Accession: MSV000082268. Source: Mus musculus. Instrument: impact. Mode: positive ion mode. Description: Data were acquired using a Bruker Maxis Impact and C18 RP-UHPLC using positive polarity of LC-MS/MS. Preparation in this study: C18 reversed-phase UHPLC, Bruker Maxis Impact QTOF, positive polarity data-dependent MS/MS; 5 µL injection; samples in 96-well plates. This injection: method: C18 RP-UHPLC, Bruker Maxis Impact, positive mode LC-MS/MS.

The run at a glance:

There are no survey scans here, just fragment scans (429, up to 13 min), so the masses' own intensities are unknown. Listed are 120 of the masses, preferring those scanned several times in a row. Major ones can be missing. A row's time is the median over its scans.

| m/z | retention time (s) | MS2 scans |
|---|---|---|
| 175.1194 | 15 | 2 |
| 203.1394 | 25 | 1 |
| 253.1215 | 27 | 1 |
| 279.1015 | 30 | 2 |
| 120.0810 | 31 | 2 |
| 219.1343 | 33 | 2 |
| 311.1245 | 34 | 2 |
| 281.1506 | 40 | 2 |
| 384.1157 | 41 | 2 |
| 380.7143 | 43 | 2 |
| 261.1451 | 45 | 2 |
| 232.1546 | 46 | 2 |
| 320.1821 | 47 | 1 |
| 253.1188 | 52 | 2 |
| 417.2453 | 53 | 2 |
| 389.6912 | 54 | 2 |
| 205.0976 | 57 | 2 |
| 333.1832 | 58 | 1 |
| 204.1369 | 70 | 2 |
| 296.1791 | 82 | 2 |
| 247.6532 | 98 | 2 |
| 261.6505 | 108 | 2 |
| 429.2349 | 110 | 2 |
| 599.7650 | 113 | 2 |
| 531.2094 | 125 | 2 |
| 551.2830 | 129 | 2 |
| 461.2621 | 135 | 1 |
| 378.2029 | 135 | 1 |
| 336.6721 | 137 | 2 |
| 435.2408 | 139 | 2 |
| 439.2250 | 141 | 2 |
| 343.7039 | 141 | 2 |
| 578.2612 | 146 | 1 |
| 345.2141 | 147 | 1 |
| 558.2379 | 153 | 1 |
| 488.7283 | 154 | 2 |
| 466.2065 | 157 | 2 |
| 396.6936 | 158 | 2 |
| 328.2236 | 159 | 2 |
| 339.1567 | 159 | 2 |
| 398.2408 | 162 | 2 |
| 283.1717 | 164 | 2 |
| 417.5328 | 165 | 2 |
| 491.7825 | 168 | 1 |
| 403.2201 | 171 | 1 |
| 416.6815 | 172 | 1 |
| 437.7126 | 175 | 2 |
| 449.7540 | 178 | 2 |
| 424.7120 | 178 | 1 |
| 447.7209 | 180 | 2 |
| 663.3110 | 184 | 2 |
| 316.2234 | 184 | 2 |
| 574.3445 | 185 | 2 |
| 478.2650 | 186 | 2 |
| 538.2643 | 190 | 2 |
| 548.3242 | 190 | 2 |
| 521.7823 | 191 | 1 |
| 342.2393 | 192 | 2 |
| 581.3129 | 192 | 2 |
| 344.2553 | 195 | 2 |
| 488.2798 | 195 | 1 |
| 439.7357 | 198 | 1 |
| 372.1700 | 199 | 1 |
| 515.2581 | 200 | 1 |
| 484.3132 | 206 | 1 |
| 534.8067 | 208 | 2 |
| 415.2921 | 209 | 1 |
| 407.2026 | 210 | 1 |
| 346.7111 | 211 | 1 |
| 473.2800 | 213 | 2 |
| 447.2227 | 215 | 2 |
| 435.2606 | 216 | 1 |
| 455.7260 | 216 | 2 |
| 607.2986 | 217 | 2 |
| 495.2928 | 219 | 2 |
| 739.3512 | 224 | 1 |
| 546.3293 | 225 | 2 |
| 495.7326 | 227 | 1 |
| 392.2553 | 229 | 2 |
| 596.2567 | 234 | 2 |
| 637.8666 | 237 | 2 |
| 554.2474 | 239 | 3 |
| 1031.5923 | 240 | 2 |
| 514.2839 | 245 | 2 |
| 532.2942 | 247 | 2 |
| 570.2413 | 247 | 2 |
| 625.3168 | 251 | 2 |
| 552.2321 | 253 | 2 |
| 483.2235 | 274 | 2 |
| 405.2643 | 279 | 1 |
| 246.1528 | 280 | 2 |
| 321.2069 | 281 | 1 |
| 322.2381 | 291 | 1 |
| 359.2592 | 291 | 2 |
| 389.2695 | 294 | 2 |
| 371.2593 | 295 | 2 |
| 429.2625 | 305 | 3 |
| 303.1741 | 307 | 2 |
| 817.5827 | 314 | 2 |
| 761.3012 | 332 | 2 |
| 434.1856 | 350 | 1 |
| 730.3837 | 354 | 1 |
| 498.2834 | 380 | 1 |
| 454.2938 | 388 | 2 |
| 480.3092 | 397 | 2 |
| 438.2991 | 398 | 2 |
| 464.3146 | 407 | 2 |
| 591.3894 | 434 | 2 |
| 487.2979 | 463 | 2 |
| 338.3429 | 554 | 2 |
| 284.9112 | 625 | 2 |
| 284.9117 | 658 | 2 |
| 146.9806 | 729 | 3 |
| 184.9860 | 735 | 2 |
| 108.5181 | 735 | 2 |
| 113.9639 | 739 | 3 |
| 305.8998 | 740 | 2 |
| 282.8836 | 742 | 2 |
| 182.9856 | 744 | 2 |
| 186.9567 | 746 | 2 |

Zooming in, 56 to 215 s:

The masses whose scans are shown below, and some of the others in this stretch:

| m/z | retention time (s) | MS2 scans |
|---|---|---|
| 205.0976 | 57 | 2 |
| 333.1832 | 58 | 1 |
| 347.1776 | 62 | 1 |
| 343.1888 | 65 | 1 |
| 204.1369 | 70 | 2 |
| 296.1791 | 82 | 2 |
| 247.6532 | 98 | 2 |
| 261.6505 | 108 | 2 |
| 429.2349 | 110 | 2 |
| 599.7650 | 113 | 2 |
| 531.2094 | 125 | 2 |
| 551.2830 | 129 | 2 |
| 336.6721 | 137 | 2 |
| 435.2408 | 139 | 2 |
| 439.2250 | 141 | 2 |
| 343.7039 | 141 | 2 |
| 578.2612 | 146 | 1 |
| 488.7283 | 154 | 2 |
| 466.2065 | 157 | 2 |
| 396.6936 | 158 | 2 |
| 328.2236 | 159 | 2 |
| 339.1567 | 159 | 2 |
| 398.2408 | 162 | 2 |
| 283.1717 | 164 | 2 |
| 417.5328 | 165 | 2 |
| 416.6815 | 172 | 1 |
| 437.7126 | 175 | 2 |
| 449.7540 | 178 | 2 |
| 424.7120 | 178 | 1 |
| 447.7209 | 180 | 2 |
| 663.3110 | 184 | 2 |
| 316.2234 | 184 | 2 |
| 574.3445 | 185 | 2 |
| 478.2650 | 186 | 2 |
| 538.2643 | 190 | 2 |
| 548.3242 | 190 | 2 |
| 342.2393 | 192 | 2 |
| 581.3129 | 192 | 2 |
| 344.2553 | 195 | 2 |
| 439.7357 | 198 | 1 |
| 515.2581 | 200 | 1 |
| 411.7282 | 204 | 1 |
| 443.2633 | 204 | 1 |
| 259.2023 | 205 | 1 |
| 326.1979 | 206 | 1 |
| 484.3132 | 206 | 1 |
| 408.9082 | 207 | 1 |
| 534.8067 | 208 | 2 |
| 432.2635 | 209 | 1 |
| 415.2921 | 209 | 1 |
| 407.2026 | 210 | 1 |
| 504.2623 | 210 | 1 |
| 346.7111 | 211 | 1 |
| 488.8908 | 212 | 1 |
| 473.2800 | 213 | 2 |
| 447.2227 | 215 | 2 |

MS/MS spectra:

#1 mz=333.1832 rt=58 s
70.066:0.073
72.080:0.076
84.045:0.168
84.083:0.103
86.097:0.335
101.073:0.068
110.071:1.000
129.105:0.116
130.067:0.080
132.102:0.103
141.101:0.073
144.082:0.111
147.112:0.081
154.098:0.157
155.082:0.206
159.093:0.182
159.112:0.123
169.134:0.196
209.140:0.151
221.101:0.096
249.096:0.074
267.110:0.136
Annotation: By mass alone: 169.134 C9H17N2O+, 155.082 C7H11N2O2+, 110.071 C5H8N3+, 86.097 C5H12N+, 70.066 C4H8N+. Commonly read as 110.071 (histidine immonium), 86.097 (leucine or isoleucine immonium), though other structures fit.

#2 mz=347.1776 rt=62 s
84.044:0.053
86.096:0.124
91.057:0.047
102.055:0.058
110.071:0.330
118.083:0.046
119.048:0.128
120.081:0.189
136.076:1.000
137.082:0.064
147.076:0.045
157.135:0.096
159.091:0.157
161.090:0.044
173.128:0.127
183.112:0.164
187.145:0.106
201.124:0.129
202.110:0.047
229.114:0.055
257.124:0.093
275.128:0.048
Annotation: Tentative composition C19H24FN2O3+.
Peak formulas, by exact mass: 229.114 C14H14FN2+; 201.124 C9H17N2O3+; 187.145 C9H19N2O2+; 173.128 C8H17N2O2+; 147.076 C5H11N2O3+; 102.055 C4H8NO2+; 86.096 C5H12N+; 84.044 C4H6NO+

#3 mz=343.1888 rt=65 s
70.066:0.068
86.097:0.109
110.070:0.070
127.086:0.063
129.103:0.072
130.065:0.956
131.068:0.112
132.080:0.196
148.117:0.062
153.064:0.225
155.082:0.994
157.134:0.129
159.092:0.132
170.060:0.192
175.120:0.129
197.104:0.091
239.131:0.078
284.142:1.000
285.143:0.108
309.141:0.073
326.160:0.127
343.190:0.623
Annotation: Ion formula C17H23N6O2+; adduct and structure open. Class: Indoles and derivatives.
Peak formulas, by exact mass: 343.190 C17H23N6O2+ (precursor); 197.104 C8H13N4O2+; 175.120 C6H15N4O2+; 170.060 C11H8NO+; 159.092 C10H11N2+; 157.134 C8H17N2O+; 155.082 C7H11N2O2+; 153.064 C5H7N5O+•; 130.065 C9H8N+; 86.097 C5H12N+

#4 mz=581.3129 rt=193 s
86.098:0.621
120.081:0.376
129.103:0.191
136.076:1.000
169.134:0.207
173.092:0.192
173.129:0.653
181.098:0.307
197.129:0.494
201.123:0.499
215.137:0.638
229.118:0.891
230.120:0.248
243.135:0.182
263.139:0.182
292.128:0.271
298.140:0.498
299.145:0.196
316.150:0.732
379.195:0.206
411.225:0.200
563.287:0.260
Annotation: By mass alone: 173.092 C7H13N2O3+, 169.134 C9H17N2O+.

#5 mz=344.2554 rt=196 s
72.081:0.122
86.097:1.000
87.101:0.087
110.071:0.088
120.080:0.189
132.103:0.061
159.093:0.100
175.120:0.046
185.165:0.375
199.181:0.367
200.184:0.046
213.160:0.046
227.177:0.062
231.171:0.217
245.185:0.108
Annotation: C17H34N3O4+; most likely C17H33N3O4 as [M+H]+. No structure assigned. Class: Polypeptides.
Chance of each structure for C17H33N3O4 [M+H]+: Val-Ile-Ile, CCC(C)C(NC(=O)C(NC(=O)C(N)C(C)C)C(C)CC)C(=O)O 6%; Val-Ile-Leu, CCC(C)C(NC(=O)C(N)C(C)C)C(=O)NC(CC(C)C)C(=O)O 4%; Val-Leu-Ile, CCC(C)C(NC(=O)C(CC(C)C)NC(=O)C(N)C(C)C)C(=O)O 3%; none of these 87%
Peak formulas, by exact mass: 245.185 C12H25N2O3+ (C5H9NO lost); 231.171 C11H23N2O3+; 227.177 C12H23N2O2+; 213.160 C11H21N2O2+; 199.181 C11H23N2O+; 185.165 C10H21N2O+; 159.093 C10H11N2+; 132.103 C6H14NO2+; 110.071 C5H8N3+; 86.097 C5H12N+; 72.081 C4H10N+

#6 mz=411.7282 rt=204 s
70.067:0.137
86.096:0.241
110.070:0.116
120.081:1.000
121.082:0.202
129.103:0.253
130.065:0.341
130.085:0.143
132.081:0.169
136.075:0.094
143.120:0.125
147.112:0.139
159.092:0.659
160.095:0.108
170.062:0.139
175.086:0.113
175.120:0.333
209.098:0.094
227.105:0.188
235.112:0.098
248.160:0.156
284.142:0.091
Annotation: By mass alone: 159.092 C10H11N2+, 132.081 C9H10N+, 130.065 C9H8N+, 86.096 C5H12N+. Commonly read as 159.092 (tryptophan immonium), 130.065 (indole methylene), 86.096 (leucine or isoleucine immonium), though other structures fit.

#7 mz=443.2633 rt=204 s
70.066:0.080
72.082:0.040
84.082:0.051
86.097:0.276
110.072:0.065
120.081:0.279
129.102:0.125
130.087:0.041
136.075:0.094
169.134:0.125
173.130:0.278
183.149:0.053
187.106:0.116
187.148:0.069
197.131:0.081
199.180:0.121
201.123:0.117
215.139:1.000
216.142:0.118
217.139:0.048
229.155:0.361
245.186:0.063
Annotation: By mass alone: 110.072 C5H8N3+, 86.097 C5H12N+, 84.082 C5H10N+. Commonly read as 86.097 (leucine or isoleucine immonium), though other structures fit.

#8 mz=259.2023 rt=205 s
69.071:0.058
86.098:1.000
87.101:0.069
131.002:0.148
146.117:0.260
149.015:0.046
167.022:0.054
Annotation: Ion formula C13H27N2O3+; adduct and structure open. A better scan would help confirm this.

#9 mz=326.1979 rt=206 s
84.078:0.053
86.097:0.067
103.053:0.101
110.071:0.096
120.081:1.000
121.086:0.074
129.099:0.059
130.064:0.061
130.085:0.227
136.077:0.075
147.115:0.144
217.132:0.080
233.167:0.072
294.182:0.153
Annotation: By mass alone: 86.097 C5H12N+. Tentative formulas, best first: C17H28NO5+, score 0.09.

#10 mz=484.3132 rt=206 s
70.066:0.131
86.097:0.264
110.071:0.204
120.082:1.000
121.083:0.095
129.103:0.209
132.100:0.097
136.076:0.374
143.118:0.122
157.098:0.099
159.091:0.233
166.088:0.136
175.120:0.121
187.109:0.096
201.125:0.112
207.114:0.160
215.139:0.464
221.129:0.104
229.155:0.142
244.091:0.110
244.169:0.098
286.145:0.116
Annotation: C23H42N5O6+; most likely C23H41N5O6 as [M+H]+. No structure assigned. A better scan would help confirm this.
Peak formulas, by exact mass: 229.155 C11H21N2O3+; 221.129 C12H17N2O2+; 215.139 C10H19N2O3+; 207.114 C11H15N2O2+; 201.125 C9H17N2O3+; 187.109 C8H15N2O3+; 175.120 C6H15N4O2+; 159.091 C10H11N2+; 157.098 C7H13N2O2+; 143.118 C7H15N2O+; 110.071 C5H8N3+; 86.097 C5H12N+; 70.066 C4H8N+

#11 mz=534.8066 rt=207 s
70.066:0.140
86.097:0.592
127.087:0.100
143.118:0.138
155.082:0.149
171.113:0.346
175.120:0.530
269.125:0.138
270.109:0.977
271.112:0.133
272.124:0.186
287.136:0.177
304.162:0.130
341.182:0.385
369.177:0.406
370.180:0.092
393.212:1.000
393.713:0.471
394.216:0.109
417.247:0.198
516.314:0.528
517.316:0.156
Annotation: By mass alone: 171.113 C8H15N2O2+, 155.082 C7H11N2O2+, 127.087 C6H11N2O+, 86.097 C5H12N+, 70.066 C4H8N+. Commonly read as 86.097 (leucine or isoleucine immonium), though other structures fit.

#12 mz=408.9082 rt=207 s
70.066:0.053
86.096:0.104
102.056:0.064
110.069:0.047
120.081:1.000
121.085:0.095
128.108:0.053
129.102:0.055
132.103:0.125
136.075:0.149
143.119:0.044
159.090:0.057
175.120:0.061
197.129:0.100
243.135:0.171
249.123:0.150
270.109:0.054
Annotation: By mass alone: 132.103 C6H14NO2+, 128.108 C7H14NO+, 86.096 C5H12N+.

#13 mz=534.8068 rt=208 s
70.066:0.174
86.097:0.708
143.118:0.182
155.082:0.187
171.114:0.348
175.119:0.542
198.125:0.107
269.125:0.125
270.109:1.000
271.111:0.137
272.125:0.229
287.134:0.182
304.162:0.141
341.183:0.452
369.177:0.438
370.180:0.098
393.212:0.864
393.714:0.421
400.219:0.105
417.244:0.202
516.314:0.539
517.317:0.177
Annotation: By mass alone: 155.082 C7H11N2O2+, 143.118 C7H15N2O+, 86.097 C5H12N+, 70.066 C4H8N+. Commonly read as 86.097 (leucine or isoleucine immonium), 70.066 (proline immonium), though other structures fit.

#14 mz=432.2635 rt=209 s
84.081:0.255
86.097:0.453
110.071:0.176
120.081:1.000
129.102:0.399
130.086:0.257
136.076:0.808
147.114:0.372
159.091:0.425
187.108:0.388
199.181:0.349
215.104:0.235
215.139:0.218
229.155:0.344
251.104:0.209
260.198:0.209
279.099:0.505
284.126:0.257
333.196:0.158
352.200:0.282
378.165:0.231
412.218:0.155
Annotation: By mass alone: 159.091 C10H11N2+, 110.071 C5H8N3+, 86.097 C5H12N+, 84.081 C5H10N+. Commonly read as 159.091 (tryptophan immonium), 110.071 (histidine immonium), 86.097 (leucine or isoleucine immonium), though other structures fit.

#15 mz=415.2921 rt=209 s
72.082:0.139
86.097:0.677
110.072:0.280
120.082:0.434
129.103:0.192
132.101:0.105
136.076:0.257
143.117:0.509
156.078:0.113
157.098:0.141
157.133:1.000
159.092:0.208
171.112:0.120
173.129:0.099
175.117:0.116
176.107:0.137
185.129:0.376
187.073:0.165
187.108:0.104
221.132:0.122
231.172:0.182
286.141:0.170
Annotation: Tentative composition C20H39N4O5+.
Peak formulas, by exact mass: 286.141 C12H20N3O5+; 187.108 C8H15N2O3+; 185.129 C9H17N2O2+; 176.107 C11H14NO+; 173.129 C8H17N2O2+; 159.092 C10H11N2+; 157.133 C8H17N2O+; 157.098 C7H13N2O2+; 156.078 C6H10N3O2+; 143.117 C7H15N2O+; 110.072 C5H8N3+; 86.097 C5H12N+; 72.082 C4H10N+

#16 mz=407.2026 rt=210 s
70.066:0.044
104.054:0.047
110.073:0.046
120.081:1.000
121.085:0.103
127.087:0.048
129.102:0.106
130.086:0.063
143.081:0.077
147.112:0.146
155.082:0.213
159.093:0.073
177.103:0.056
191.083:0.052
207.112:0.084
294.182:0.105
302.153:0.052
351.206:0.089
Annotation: By mass alone: 155.082 C7H11N2O2+, 147.112 C6H15N2O2+.

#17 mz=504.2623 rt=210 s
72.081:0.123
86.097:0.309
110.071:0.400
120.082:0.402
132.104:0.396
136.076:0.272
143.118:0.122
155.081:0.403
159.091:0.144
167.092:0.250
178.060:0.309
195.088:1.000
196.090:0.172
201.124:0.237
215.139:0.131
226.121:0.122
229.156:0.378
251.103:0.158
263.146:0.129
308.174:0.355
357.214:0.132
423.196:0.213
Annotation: By mass alone: 110.071 C5H8N3+, 86.097 C5H12N+, 72.081 C4H10N+. Commonly read as 110.071 (histidine immonium), 86.097 (leucine or isoleucine immonium), though other structures fit.

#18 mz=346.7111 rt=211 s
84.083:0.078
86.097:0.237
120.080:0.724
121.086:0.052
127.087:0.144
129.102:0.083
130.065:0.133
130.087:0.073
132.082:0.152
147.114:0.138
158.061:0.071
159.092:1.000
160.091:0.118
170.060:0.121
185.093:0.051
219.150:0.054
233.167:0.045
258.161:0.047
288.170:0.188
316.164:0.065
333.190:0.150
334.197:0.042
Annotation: By mass alone: 130.087 C6H12NO2+, 130.065 C9H8N+, 127.087 C6H11N2O+, 86.097 C5H12N+. Commonly read as 86.097 (leucine or isoleucine immonium), though other structures fit.

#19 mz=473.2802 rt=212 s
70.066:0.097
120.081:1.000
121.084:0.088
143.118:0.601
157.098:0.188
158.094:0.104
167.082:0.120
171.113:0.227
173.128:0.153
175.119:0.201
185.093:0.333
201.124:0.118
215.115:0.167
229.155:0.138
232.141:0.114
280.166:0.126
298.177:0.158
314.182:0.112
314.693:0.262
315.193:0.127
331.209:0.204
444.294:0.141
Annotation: C22H41N4O5S+; most likely C22H40N4O5S as [M+H]+. No structure assigned. A better scan would help confirm this.
Peak formulas, by exact mass: 315.193 C15H27N2O5+; 314.182 C19H26N2S+•; 298.177 C14H24N3O4+; 280.166 C14H22N3O3+; 229.155 C11H21N2O3+; 215.115 C8H15N4O3+; 201.124 C9H17N2O3+; 185.093 C8H13N2O3+; 175.119 C6H15N4O2+; 173.128 C8H17N2O2+; 171.113 C8H15N2O2+; 167.082 C8H11N2O2+; 157.098 C7H13N2O2+; 143.118 C7H15N2O+; 70.066 C4H8N+

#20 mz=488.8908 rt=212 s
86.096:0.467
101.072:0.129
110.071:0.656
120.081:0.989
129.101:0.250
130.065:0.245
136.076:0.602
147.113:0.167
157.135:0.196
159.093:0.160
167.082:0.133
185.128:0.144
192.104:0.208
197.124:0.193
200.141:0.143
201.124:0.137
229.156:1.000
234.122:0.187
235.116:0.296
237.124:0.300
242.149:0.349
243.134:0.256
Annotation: By mass alone: 167.082 C8H11N2O2+, 147.113 C6H15N2O2+, 130.065 C9H8N+, 110.071 C5H8N3+, 101.072 C4H9N2O+, 86.096 C5H12N+. Commonly read as 130.065 (indole methylene), 110.071 (histidine immonium), 86.096 (leucine or isoleucine immonium), though other structures fit.

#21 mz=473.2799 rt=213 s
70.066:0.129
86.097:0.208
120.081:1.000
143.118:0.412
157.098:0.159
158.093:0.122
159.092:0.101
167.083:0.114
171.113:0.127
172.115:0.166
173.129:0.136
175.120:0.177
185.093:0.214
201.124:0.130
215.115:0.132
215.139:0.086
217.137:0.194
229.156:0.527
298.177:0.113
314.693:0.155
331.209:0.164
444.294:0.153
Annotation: C22H41N4O5S+; most likely C22H40N4O5S as [M+H]+. No structure assigned. A better scan would help confirm this.
Peak formulas, by exact mass: 298.177 C14H24N3O4+; 229.156 C11H21N2O3+; 217.137 C10H21N2OS+; 215.139 C10H19N2O3+; 215.115 C8H15N4O3+; 201.124 C9H17N2O3+; 185.093 C8H13N2O3+; 175.120 C6H15N4O2+; 173.129 C8H17N2O2+; 172.115 C9H18NS+; 171.113 C8H15N2O2+; 167.083 C8H11N2O2+; 159.092 C10H11N2+; 158.093 C6H12N3O2+; 157.098 C7H13N2O2+; 143.118 C7H15N2O+; 86.097 C5H12N+; 70.066 C4H8N+

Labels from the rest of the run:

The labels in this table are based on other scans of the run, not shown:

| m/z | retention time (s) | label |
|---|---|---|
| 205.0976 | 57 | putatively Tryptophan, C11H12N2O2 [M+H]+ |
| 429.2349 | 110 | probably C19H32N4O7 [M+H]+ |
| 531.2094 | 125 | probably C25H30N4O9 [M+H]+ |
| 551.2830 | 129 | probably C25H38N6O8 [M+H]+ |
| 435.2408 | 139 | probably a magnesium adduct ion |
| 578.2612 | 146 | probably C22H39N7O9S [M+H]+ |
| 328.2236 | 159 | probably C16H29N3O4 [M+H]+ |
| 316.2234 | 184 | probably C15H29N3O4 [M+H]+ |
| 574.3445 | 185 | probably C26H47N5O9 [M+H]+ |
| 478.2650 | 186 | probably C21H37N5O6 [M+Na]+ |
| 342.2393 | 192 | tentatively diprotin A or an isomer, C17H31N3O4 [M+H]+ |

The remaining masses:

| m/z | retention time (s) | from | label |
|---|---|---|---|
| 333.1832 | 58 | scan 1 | unassigned |
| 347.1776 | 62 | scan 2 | tentatively C19H24FN2O3+ |
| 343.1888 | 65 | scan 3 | C17H23N6O2+ |
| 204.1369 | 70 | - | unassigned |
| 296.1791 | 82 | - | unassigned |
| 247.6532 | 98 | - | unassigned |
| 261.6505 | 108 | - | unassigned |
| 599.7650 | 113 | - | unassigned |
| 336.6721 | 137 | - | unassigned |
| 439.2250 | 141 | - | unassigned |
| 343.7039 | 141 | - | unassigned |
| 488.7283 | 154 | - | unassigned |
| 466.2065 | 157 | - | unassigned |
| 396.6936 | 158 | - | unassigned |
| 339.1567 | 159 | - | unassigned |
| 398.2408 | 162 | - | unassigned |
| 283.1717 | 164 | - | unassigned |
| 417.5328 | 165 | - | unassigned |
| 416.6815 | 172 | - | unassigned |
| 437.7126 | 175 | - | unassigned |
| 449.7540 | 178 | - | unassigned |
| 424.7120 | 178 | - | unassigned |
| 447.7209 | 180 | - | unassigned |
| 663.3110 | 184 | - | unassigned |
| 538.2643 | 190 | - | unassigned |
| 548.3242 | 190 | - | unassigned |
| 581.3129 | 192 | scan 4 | unassigned |
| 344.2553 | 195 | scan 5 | probably C17H33N3O4 [M+H]+ |
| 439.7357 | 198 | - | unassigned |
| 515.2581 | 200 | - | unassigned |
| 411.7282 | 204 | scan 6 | unassigned |
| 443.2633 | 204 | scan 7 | unassigned |
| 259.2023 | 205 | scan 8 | probably C13H27N2O3+ |
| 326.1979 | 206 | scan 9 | unassigned |
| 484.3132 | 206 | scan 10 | probably C23H41N5O6 [M+H]+ |
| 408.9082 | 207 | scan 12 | unassigned |
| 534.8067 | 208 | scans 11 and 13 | unassigned |
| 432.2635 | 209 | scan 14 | unassigned |
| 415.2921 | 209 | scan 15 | tentatively C20H39N4O5+ |
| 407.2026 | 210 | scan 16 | unassigned |
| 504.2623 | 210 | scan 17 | unassigned |
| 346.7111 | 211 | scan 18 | unassigned |
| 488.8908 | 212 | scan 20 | unassigned |
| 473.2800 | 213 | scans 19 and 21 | probably C22H40N4O5S [M+H]+ |
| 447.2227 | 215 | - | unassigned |